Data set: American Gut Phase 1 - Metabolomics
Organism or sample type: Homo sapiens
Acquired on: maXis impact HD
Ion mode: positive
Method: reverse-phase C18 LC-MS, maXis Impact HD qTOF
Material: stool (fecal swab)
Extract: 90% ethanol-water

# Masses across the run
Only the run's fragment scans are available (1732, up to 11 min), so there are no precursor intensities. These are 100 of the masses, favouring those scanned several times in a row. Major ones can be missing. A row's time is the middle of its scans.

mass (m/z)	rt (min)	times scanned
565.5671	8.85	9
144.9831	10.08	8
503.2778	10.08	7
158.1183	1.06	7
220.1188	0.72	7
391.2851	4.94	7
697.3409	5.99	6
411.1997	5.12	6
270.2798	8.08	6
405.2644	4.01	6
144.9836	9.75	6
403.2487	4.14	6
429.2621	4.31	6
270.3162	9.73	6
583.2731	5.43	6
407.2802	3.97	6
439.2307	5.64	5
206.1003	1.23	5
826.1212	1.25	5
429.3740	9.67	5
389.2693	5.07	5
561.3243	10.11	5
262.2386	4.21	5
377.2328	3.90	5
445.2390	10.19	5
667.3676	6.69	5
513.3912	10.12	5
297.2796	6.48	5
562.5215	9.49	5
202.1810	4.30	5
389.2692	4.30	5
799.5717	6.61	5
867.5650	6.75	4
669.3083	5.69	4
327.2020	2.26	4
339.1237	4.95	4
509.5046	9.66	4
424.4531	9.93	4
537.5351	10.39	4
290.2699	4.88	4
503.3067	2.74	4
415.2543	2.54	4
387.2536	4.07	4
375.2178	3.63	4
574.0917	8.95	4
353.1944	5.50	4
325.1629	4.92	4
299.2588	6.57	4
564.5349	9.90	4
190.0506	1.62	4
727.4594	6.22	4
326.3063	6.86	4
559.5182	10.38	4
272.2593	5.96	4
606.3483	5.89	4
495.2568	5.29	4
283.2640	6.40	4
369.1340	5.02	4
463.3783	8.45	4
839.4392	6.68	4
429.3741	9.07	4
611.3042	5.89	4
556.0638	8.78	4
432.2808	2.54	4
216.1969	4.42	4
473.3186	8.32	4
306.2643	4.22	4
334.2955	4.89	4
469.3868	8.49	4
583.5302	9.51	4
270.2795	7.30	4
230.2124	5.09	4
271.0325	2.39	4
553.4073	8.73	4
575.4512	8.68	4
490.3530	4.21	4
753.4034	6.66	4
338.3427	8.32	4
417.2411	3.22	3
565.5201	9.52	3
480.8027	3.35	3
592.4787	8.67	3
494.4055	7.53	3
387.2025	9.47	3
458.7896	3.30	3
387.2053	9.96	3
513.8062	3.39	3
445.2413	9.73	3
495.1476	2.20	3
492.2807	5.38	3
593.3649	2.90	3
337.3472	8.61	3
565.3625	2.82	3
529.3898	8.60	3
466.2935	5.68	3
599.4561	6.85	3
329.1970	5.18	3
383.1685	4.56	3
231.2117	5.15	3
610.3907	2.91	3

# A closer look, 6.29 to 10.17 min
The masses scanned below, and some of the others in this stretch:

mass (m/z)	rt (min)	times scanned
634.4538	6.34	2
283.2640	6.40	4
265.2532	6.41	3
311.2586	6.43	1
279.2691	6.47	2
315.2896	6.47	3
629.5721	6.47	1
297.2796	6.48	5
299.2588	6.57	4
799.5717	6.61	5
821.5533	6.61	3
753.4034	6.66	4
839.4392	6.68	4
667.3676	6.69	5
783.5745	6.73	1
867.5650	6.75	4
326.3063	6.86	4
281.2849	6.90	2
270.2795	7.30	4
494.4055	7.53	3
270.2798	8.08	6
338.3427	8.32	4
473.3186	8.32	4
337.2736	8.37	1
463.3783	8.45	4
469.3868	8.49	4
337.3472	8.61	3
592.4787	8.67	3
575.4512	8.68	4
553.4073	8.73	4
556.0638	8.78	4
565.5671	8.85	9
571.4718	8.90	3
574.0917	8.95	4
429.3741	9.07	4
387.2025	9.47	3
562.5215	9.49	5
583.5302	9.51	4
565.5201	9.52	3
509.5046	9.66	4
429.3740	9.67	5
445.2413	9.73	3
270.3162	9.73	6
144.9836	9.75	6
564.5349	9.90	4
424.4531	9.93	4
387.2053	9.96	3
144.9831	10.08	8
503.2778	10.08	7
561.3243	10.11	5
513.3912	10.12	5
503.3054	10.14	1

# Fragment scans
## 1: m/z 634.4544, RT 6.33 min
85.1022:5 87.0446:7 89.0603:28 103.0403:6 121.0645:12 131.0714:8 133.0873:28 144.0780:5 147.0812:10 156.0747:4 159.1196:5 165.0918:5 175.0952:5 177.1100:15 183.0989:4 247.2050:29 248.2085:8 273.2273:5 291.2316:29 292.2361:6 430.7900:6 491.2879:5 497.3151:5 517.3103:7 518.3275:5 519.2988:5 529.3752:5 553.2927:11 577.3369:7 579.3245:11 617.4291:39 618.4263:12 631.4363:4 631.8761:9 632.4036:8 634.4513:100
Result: The ion is C33H64NO10+. (p = 1.00).
Annotated peaks: 85.1022: C6H13+; 87.0446: C4H7O2+; 89.0603: C4H9O2+; 103.0403: C4H7O3+; 121.0645: C8H9O+; 131.0714: C6H11O3+; 133.0873: C6H13O3+; 147.0812: C10H11O+; 165.0918: C10H13O2+; 291.2316: C19H31O2+; 491.2879: C24H43O10+ (C9H21N lost); 529.3752: C29H53O8+ (C4H11NO2 lost); 617.4291: C33H61O10+ (NH3 lost); 618.4263: C32H60NO10+ (CH4 lost); 634.4513: precursor

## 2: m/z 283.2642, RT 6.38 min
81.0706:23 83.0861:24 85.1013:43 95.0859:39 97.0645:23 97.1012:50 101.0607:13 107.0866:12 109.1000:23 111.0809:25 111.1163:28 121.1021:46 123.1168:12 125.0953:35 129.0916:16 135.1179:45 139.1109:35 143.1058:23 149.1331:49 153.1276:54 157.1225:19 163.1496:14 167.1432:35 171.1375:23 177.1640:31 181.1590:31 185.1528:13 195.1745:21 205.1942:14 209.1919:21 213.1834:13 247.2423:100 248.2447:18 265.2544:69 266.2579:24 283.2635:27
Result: The ion is C18H35O2+. (p = 1.00).
Annotated peaks: 81.0706: C6H9+; 83.0861: C6H11+; 85.1013: C6H13+ (C12H22O2 lost); 95.0859: C7H11+ (C11H24O2 lost); 97.0645: C6H9O+ (C12H26O lost); 97.1012: C7H13+ (C11H22O2 lost); 101.0607: C5H9O2+ (C13H26 lost); 107.0866: C8H11+; 111.0809: C7H11O+ (C11H24O lost); 111.1163: C8H15+ (C10H20O2 lost); 121.1021: C9H13+; 123.1168: C9H15+ (C9H20O2 lost); 129.0916: C7H13O2+ (C11H22 lost); 135.1179: C10H15+; 149.1331: C11H17+; 153.1276: C10H17O+ (C8H18O lost); 157.1225: C9H17O2+ (C9H18 lost); 167.1432: C11H19O+ (C7H16O lost); 181.1590: C12H21O+ (C6H14O lost); 195.1745: C13H23O+ (C5H12O lost); 209.1919: C14H25O+ (C4H10O lost); 247.2423: C18H31+ (2 H2O lost); 265.2544: C18H33O+ (H2O lost); 283.2635: precursor

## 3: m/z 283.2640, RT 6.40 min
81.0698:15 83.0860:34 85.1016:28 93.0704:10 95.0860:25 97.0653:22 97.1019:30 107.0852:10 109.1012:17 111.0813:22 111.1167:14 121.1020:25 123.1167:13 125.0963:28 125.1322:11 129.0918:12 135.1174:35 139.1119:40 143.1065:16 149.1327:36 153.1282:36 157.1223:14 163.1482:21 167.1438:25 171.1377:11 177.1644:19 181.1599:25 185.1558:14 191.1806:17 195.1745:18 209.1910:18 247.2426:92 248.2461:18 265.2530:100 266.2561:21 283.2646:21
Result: The ion is C18H35O2+. (p = 1.00).
Annotated peaks: 81.0698: C6H9+; 83.0860: C6H11+; 85.1016: C6H13+ (C12H22O2 lost); 93.0704: C7H9+; 95.0860: C7H11+ (C11H24O2 lost); 97.0653: C6H9O+ (C12H26O lost); 97.1019: C7H13+ (C11H22O2 lost); 107.0852: C8H11+; 109.1012: C8H13+ (C10H22O2 lost); 111.0813: C7H11O+ (C11H24O lost); 111.1167: C8H15+ (C10H20O2 lost); 121.1020: C9H13+; 123.1167: C9H15+ (C9H20O2 lost); 125.0963: C8H13O+ (C10H22O lost); 125.1322: C9H17+ (C9H18O2 lost); 129.0918: C7H13O2+ (C11H22 lost); 135.1174: C10H15+; 139.1119: C9H15O+ (C9H20O lost); 143.1065: C8H15O2+ (C10H20 lost); 149.1327: C11H17+; 153.1282: C10H17O+ (C8H18O lost); 157.1223: C9H17O2+ (C9H18 lost); 167.1438: C11H19O+ (C7H16O lost); 171.1377: C10H19O2+ (C8H16 lost); 181.1599: C12H21O+ (C6H14O lost); 195.1745: C13H23O+ (C5H12O lost); 209.1910: C14H25O+ (C4H10O lost); 247.2426: C18H31+ (2 H2O lost); 265.2530: C18H33O+ (H2O lost); 283.2646: precursor

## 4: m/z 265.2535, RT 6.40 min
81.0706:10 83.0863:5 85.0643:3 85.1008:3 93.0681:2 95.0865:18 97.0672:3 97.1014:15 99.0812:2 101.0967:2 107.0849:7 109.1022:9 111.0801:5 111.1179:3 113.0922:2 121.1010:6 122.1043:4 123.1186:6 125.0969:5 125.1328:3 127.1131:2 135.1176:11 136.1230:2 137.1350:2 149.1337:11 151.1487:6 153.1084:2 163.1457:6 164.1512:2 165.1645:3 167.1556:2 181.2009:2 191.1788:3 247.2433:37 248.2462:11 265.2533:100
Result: The ion is C18H33O+. (p = 1.00).
Annotated peaks: 81.0706: C6H9+ (C12H24O lost); 83.0863: C6H11+ (C12H22O lost); 85.0643: C5H9O+ (C13H24 lost); 85.1008: C6H13+ (C12H20O lost); 95.0865: C7H11+ (C11H22O lost); 97.1014: C7H13+ (C11H20O lost); 99.0812: C6H11O+ (C12H22 lost); 101.0967: C6H13O+ (C12H20 lost); 109.1022: C8H13+ (C10H20O lost); 111.0801: C7H11O+ (C11H22 lost); 111.1179: C8H15+ (C10H18O lost); 121.1010: C9H13+ (C9H20O lost); 125.0969: C8H13O+ (C10H20 lost); 125.1328: C9H17+ (C9H16O lost); 127.1131: C8H15O+ (C10H18 lost); 135.1176: C10H15+ (C8H18O lost); 149.1337: C11H17+ (C7H16O lost); 151.1487: C11H19+ (C7H14O lost); 165.1645: C12H21+ (C6H12O lost); 247.2433: C18H31+ (H2O lost); 265.2533: precursor

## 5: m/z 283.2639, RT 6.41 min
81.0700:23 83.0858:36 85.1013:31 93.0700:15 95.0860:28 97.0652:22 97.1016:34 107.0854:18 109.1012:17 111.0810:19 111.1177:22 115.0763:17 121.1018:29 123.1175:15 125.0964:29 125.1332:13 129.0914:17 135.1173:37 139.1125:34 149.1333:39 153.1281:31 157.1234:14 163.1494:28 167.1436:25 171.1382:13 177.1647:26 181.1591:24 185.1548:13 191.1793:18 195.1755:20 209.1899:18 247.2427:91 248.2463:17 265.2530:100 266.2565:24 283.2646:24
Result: The ion is C18H35O2+. (p = 1.00).
Annotated peaks: 81.0700: C6H9+; 83.0858: C6H11+; 85.1013: C6H13+ (C12H22O2 lost); 93.0700: C7H9+; 95.0860: C7H11+ (C11H24O2 lost); 97.0652: C6H9O+ (C12H26O lost); 97.1016: C7H13+ (C11H22O2 lost); 107.0854: C8H11+; 109.1012: C8H13+ (C10H22O2 lost); 111.0810: C7H11O+ (C11H24O lost); 111.1177: C8H15+ (C10H20O2 lost); 115.0763: C6H11O2+ (C12H24 lost); 121.1018: C9H13+; 123.1175: C9H15+ (C9H20O2 lost); 125.0964: C8H13O+ (C10H22O lost); 125.1332: C9H17+ (C9H18O2 lost); 129.0914: C7H13O2+ (C11H22 lost); 135.1173: C10H15+; 139.1125: C9H15O+ (C9H20O lost); 149.1333: C11H17+; 153.1281: C10H17O+ (C8H18O lost); 157.1234: C9H17O2+ (C9H18 lost); 167.1436: C11H19O+ (C7H16O lost); 171.1382: C10H19O2+ (C8H16 lost); 181.1591: C12H21O+ (C6H14O lost); 185.1548: C11H21O2+ (C7H14 lost); 195.1755: C13H23O+ (C5H12O lost); 209.1899: C14H25O+ (C4H10O lost); 247.2427: C18H31+ (2 H2O lost); 265.2530: C18H33O+ (H2O lost); 283.2646: precursor

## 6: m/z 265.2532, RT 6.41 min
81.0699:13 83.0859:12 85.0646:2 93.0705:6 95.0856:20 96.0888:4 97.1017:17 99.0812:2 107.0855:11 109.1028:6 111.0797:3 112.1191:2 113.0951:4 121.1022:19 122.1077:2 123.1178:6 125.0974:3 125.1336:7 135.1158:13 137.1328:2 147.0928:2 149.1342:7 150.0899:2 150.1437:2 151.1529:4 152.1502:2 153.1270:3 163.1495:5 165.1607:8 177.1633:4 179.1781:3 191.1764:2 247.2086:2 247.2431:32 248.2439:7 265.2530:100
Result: The ion is C18H33O+. (p = 1.00). Likely class: Fatty Acyls.
Annotated peaks: 81.0699: C6H9+ (C12H24O lost); 83.0859: C6H11+ (C12H22O lost); 85.0646: C5H9O+ (C13H24 lost); 93.0705: C7H9+ (C11H24O lost); 95.0856: C7H11+ (C11H22O lost); 97.1017: C7H13+ (C11H20O lost); 99.0812: C6H11O+ (C12H22 lost); 107.0855: C8H11+ (C10H22O lost); 121.1022: C9H13+ (C9H20O lost); 123.1178: C9H15+ (C9H18O lost); 125.0974: C8H13O+ (C10H20 lost); 125.1336: C9H17+ (C9H16O lost); 137.1328: C10H17+ (C8H16O lost); 163.1495: C12H19+ (C6H14O lost); 247.2431: C18H31+ (H2O lost); 265.2530: precursor

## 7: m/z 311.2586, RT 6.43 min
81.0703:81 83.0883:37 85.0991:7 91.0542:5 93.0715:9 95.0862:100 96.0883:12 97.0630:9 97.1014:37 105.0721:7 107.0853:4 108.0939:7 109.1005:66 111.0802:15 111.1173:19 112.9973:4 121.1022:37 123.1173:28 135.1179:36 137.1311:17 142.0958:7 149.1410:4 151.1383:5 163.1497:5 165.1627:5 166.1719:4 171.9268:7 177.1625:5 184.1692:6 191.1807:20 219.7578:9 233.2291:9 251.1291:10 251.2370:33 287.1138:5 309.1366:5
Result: The ion is C19H35O3+. (p = 1.00). Likely class: Fatty Acyls.
Annotated peaks: 81.0703: C6H9+; 91.0542: C7H7+; 95.0862: C7H11+; 97.1014: C7H13+; 107.0853: C8H11+; 111.0802: C7H11O+; 111.1173: C8H15+; 121.1022: C9H13+ (C10H22O3 lost); 123.1173: C9H15+ (C10H20O3 lost); 135.1179: C10H15+ (C9H20O3 lost); 163.1497: C12H19+ (C7H16O3 lost); 191.1807: C14H23+ (C5H12O3 lost); 251.2370: C17H31O+ (C2H4O2 lost)

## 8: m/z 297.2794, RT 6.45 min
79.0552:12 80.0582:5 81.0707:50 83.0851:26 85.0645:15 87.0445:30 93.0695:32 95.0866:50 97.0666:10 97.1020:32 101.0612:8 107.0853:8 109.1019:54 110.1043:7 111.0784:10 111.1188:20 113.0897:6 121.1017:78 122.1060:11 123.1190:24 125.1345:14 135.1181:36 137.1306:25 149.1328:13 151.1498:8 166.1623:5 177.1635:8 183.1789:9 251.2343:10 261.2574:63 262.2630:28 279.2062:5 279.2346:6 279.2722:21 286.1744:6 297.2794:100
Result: The ion is C19H37O2+. (p = 1.00).
Annotated peaks: 79.0552: C6H7+; 81.0707: C6H9+; 83.0851: C6H11+; 85.0645: C5H9O+; 87.0445: C4H7O2+; 93.0695: C7H9+; 95.0866: C7H11+; 97.1020: C7H13+; 107.0853: C8H11+; 109.1019: C8H13+ (C11H24O2 lost); 121.1017: C9H13+; 135.1181: C10H15+; 149.1328: C11H17+; 261.2574: C19H33+ (2 H2O lost); 297.2794: precursor

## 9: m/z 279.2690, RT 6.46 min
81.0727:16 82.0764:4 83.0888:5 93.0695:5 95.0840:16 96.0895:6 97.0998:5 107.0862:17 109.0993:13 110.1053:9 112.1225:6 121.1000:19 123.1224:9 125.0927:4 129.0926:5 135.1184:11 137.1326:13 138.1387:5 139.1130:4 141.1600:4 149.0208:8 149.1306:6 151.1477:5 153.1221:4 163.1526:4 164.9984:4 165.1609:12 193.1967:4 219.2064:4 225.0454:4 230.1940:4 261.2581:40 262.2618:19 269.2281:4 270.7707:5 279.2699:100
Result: The ion is C19H35O+.

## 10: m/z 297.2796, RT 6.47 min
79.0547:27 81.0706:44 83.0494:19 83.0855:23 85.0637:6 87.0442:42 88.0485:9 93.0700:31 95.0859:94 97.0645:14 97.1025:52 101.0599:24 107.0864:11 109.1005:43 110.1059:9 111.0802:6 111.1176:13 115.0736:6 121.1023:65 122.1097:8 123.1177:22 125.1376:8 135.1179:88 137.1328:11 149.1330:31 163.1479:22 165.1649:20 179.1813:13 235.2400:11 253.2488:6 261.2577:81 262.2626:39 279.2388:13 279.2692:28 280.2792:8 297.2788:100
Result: The ion is C19H37O2+. (p = 1.00).
Annotated peaks: 79.0547: C6H7+; 81.0706: C6H9+; 83.0494: C5H7O+; 83.0855: C6H11+; 87.0442: C4H7O2+; 93.0700: C7H9+; 95.0859: C7H11+; 97.0645: C6H9O+; 97.1025: C7H13+; 101.0599: C5H9O2+ (C14H28 lost); 107.0864: C8H11+; 111.0802: C7H11O+ (C12H26O lost); 111.1176: C8H15+ (C11H22O2 lost); 121.1023: C9H13+; 123.1177: C9H15+ (C10H22O2 lost); 135.1179: C10H15+; 137.1328: C10H17+ (C9H20O2 lost); 149.1330: C11H17+; 163.1479: C12H19+; 165.1649: C12H21+ (C7H16O2 lost); 261.2577: C19H33+ (2 H2O lost); 279.2692: C19H35O+ (H2O lost); 297.2788: precursor

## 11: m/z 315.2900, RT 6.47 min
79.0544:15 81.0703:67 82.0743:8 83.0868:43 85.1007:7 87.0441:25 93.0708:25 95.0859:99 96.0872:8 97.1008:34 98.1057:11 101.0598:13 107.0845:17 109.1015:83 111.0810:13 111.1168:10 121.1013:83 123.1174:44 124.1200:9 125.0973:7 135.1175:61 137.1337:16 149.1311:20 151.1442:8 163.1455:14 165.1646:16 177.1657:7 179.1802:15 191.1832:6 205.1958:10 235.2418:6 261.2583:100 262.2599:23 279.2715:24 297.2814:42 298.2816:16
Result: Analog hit: Lactobacillic acid | CCCCCCC1CC1CCCCCCCCCC(=O)O | [M+H]+ | delta +18.0106 | +H2O. That gives C19H39O3+. Probably water added: a hydrated form, or a less dehydrated ion of the same compound; the site is not known. The link is tentative.
Annotated peaks: 79.0544: C6H7+; 81.0703: C6H9+; 83.0868: C6H11+; 85.1007: C6H13+; 93.0708: C7H9+; 95.0859: C7H11+; 97.1008: C7H13+; 109.1015: C8H13+; 111.0810: C7H11O+; 111.1168: C8H15+; 121.1013: C9H13+; 123.1174: C9H15+; 125.0973: C8H13O+; 135.1175: C10H15+; 137.1337: C10H17+; 165.1646: C12H21+; 261.2583: C19H33+ (3 H2O lost); 297.2814: C19H37O2+ (H2O lost)

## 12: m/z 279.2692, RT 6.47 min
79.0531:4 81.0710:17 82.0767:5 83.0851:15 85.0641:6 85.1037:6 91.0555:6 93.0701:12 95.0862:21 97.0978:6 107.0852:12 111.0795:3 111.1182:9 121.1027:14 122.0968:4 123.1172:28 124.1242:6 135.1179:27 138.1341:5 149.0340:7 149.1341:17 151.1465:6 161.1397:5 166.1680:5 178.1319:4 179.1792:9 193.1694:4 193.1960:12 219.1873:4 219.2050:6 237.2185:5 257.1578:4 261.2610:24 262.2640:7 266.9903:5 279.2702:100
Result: The ion is C19H35O+. (p = 1.00).
Annotated peaks: 81.0710: C6H9+ (C13H26O lost); 83.0851: C6H11+ (C13H24O lost); 91.0555: C7H7+; 93.0701: C7H9+ (C12H26O lost); 95.0862: C7H11+ (C12H24O lost); 107.0852: C8H11+ (C11H24O lost); 111.1182: C8H15+ (C11H20O lost); 123.1172: C9H15+ (C10H20O lost); 135.1179: C10H15+ (C9H20O lost); 179.1792: C13H23+ (C6H12O lost); 193.1960: C14H25+ (C5H10O lost); 279.2702: precursor

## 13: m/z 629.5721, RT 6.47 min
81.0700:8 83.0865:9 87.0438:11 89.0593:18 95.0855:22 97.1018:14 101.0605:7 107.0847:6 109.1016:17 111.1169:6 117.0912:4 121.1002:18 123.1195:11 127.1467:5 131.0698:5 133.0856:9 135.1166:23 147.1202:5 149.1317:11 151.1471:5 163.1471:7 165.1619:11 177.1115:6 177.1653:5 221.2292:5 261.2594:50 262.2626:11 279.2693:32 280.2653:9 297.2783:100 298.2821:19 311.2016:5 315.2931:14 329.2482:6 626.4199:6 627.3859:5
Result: By mass alone: 135.1166 C10H15+, 111.1169 C8H15+, 109.1016 C8H13+, 101.0605 C5H9O2+, 97.1018 C7H13+, 95.0855 C7H11+, 89.0593 C4H9O2+, 87.0438 C4H7O2+, 83.0865 C6H11+, 81.0700 C6H9+. Commonly read as 89.0593 (polyethylene glycol unit), though other structures fit. No formula scored well. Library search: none.

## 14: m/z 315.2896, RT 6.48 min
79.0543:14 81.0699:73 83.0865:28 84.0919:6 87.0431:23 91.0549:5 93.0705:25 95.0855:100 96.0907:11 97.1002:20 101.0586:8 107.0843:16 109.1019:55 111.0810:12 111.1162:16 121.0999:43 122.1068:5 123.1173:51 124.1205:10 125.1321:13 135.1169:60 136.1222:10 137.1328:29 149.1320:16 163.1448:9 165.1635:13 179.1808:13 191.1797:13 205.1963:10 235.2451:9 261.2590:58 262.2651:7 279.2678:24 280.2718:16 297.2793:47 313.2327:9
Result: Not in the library, but it fragments like Lactobacillic acid (CCCCCCC1CC1CCCCCCCCCC(=O)O) offset by +18.0106 = +H2O. That gives C19H39O3+. The scaffold is a hypothesis.
Annotated peaks: 79.0543: C6H7+; 81.0699: C6H9+; 83.0865: C6H11+; 93.0705: C7H9+; 95.0855: C7H11+; 109.1019: C8H13+; 111.0810: C7H11O+; 123.1173: C9H15+; 125.1321: C9H17+ (C10H22O3 lost); 135.1169: C10H15+; 137.1328: C10H17+; 165.1635: C12H21+; 261.2590: C19H33+ (3 H2O lost); 279.2678: C19H35O+ (2 H2O lost); 297.2793: C19H37O2+ (H2O lost)

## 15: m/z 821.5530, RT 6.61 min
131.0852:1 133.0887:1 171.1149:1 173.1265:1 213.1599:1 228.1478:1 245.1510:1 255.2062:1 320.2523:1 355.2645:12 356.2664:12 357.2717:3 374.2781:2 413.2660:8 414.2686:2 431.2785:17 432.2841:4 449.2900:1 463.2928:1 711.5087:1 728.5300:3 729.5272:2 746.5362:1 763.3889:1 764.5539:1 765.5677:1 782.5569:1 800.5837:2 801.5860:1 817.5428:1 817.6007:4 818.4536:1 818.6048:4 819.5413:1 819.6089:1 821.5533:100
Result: Ion formula probably C48H78NaO9+. (p = 0.51).
Annotated peaks: 131.0852: C10H11+; 245.1510: C14H22NaO2+; 355.2645: C24H35O2+; 413.2660: C24H38NaO4+; 463.2928: C23H43O9+; 729.5272: C42H74NaO8+ (C6H4O lost); 821.5533: precursor

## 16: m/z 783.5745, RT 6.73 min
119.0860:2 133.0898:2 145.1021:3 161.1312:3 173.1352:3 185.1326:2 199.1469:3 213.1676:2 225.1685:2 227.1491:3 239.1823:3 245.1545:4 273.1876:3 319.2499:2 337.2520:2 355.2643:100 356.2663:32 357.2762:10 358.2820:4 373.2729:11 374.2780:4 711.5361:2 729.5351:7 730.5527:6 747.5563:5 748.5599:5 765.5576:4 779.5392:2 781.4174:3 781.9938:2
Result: Ion formula probably C48H79O8+. This scan alone may not settle the call. (p = 0.81).
Possible structures for C48H78O8 [M+H]+ (probability): 10% CC(CCC(=O)OC1CCC2(C)C(C1)CC(O)C1C2CC(O)C2(C)C(C(C)CCC(=O)O)CCC12)C1CCC2C3C(O)CC4CC(O)CCC4(C)C3CCC12C; 10% CC(CCC(=O)OC1CCC2(C)C(C1)CC(O)C1C2CC(O)C2(C)C(C(C)CCC(=O)O)CCC12)C1CCC2C3CCC4CC(O)CCC4(C)C3CC(O)C12C; 9% CC(CCC(=O)O)C1CCC2C3C(O)CC4CC(OC(=O)CCC(C)C5CCC6C7C(O)CC8CC(O)CCC8(C)C7CC(O)C56C)CCC4(C)C3CCC12C; 3% CC(CCC(=O)O)C1CCC2C3C(O)CC4CC(O)(C(CC(=O)O)C(C)C5CCC6C7C(O)CC8CC(O)CCC8(C)C7CCC56C)CCC4(C)C3CCC12C; 68% not listed
Annotated peaks: 245.1545: C16H21O2+; 355.2643: C24H35O2+; 729.5351: C44H73O8+ (C4H6 lost); 747.5563: C48H75O6+ (2 H2O lost)

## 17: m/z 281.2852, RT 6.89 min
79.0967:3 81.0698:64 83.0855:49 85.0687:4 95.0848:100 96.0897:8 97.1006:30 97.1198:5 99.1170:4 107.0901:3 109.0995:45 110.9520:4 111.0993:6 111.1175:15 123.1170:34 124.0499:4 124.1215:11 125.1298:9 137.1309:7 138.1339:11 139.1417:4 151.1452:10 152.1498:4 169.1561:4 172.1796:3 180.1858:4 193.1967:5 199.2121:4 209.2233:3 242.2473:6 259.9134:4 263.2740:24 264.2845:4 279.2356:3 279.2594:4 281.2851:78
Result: Ion formula probably C19H37O+. Another ion of the same compound would help confirm this. (p = 0.61).
Annotated peaks: 81.0698: C6H9+; 83.0855: C6H11+ (C13H26O lost); 97.1006: C7H13+ (C12H24O lost); 99.1170: C7H15+ (C12H22O lost); 111.1175: C8H15+ (C11H22O lost); 123.1170: C9H15+ (C10H22O lost); 193.1967: C14H25+ (C5H12O lost); 263.2740: C19H35+ (H2O lost); 281.2851: precursor

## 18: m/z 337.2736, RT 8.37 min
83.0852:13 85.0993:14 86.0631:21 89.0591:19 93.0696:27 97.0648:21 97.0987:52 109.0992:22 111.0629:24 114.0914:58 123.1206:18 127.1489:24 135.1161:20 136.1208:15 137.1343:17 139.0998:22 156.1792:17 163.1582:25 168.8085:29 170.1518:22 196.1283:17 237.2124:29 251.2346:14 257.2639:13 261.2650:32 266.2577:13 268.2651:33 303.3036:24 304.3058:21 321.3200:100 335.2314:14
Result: Ion formula probably C21H37O3+. Much of the strong signal is not assigned to this ion.

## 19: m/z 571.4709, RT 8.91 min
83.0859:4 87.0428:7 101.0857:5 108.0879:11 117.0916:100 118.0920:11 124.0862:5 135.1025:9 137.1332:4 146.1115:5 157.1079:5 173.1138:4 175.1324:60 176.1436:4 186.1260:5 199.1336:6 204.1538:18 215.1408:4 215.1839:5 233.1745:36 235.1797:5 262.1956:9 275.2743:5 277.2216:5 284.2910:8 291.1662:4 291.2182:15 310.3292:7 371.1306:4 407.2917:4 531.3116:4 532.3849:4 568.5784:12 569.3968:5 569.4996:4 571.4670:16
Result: The ion is C35H64NaO4+. Another ion of the same compound would help confirm this. (p = 0.94).
Annotated peaks: 83.0859: C6H11+; 117.0916: C6H13O2+; 135.1025: C6H15O3+; 137.1332: C10H17+; 199.1336: C11H19O3+; 233.1745: C12H25O4+; 275.2743: C20H35+; 571.4670: precursor

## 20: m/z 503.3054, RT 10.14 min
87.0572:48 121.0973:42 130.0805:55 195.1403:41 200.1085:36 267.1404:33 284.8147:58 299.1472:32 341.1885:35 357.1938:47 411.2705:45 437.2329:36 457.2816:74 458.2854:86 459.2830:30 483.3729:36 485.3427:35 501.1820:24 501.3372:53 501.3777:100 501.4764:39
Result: Losses from the precursor: CH3NO to 458.2854. By mass alone: 121.0973 C4H13N2O2+. No formula scored well. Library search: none.

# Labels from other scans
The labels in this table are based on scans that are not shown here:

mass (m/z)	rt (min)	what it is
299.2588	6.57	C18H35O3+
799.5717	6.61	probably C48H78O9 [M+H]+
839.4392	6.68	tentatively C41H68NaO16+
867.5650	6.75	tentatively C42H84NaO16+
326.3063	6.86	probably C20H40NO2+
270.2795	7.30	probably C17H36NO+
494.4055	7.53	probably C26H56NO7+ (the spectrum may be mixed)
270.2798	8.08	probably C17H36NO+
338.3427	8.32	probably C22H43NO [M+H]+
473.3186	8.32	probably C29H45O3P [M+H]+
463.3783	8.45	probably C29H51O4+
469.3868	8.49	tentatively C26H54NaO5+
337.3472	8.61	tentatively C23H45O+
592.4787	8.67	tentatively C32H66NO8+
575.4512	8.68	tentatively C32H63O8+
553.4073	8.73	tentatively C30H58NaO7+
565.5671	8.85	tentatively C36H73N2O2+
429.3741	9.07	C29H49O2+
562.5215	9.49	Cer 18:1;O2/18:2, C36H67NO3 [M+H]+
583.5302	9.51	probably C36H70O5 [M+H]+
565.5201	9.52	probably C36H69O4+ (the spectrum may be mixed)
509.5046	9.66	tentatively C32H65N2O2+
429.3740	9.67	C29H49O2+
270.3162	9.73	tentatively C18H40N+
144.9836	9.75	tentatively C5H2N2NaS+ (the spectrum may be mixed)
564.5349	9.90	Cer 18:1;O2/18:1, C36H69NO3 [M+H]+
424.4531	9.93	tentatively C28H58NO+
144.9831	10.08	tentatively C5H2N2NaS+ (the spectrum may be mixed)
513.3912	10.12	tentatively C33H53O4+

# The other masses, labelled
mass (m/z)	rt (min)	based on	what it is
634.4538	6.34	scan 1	C33H64NO10+, in a PEG-type series, so probably a contaminant
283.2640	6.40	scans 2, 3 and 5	C18H35O2+
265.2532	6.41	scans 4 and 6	C18H33O+
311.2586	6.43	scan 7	C19H35O3+
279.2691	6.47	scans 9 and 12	probably C19H35O+
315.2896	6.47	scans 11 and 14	C19H39O3+
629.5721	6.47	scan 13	unknown
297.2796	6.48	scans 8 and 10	C19H37O2+
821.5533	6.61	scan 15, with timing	probably [M+Na]+ of the molecule that gives 799.5717 (C48H78O9)
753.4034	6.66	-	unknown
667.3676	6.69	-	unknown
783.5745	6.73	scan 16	tentatively C48H79O8+
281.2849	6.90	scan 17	tentatively C19H37O+
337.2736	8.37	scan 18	tentatively C21H37O3+ (the spectrum may be mixed)
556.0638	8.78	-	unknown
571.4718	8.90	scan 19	probably C35H64NaO4+
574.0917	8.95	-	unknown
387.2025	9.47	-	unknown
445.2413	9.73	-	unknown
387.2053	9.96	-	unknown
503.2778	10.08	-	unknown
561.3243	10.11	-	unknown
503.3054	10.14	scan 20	unknown

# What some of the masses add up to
- At 6.61 min, 2 masses probably come from one molecule, C48H78O9: 799.5717 [M+H]+ and 821.5533 [M+Na]+.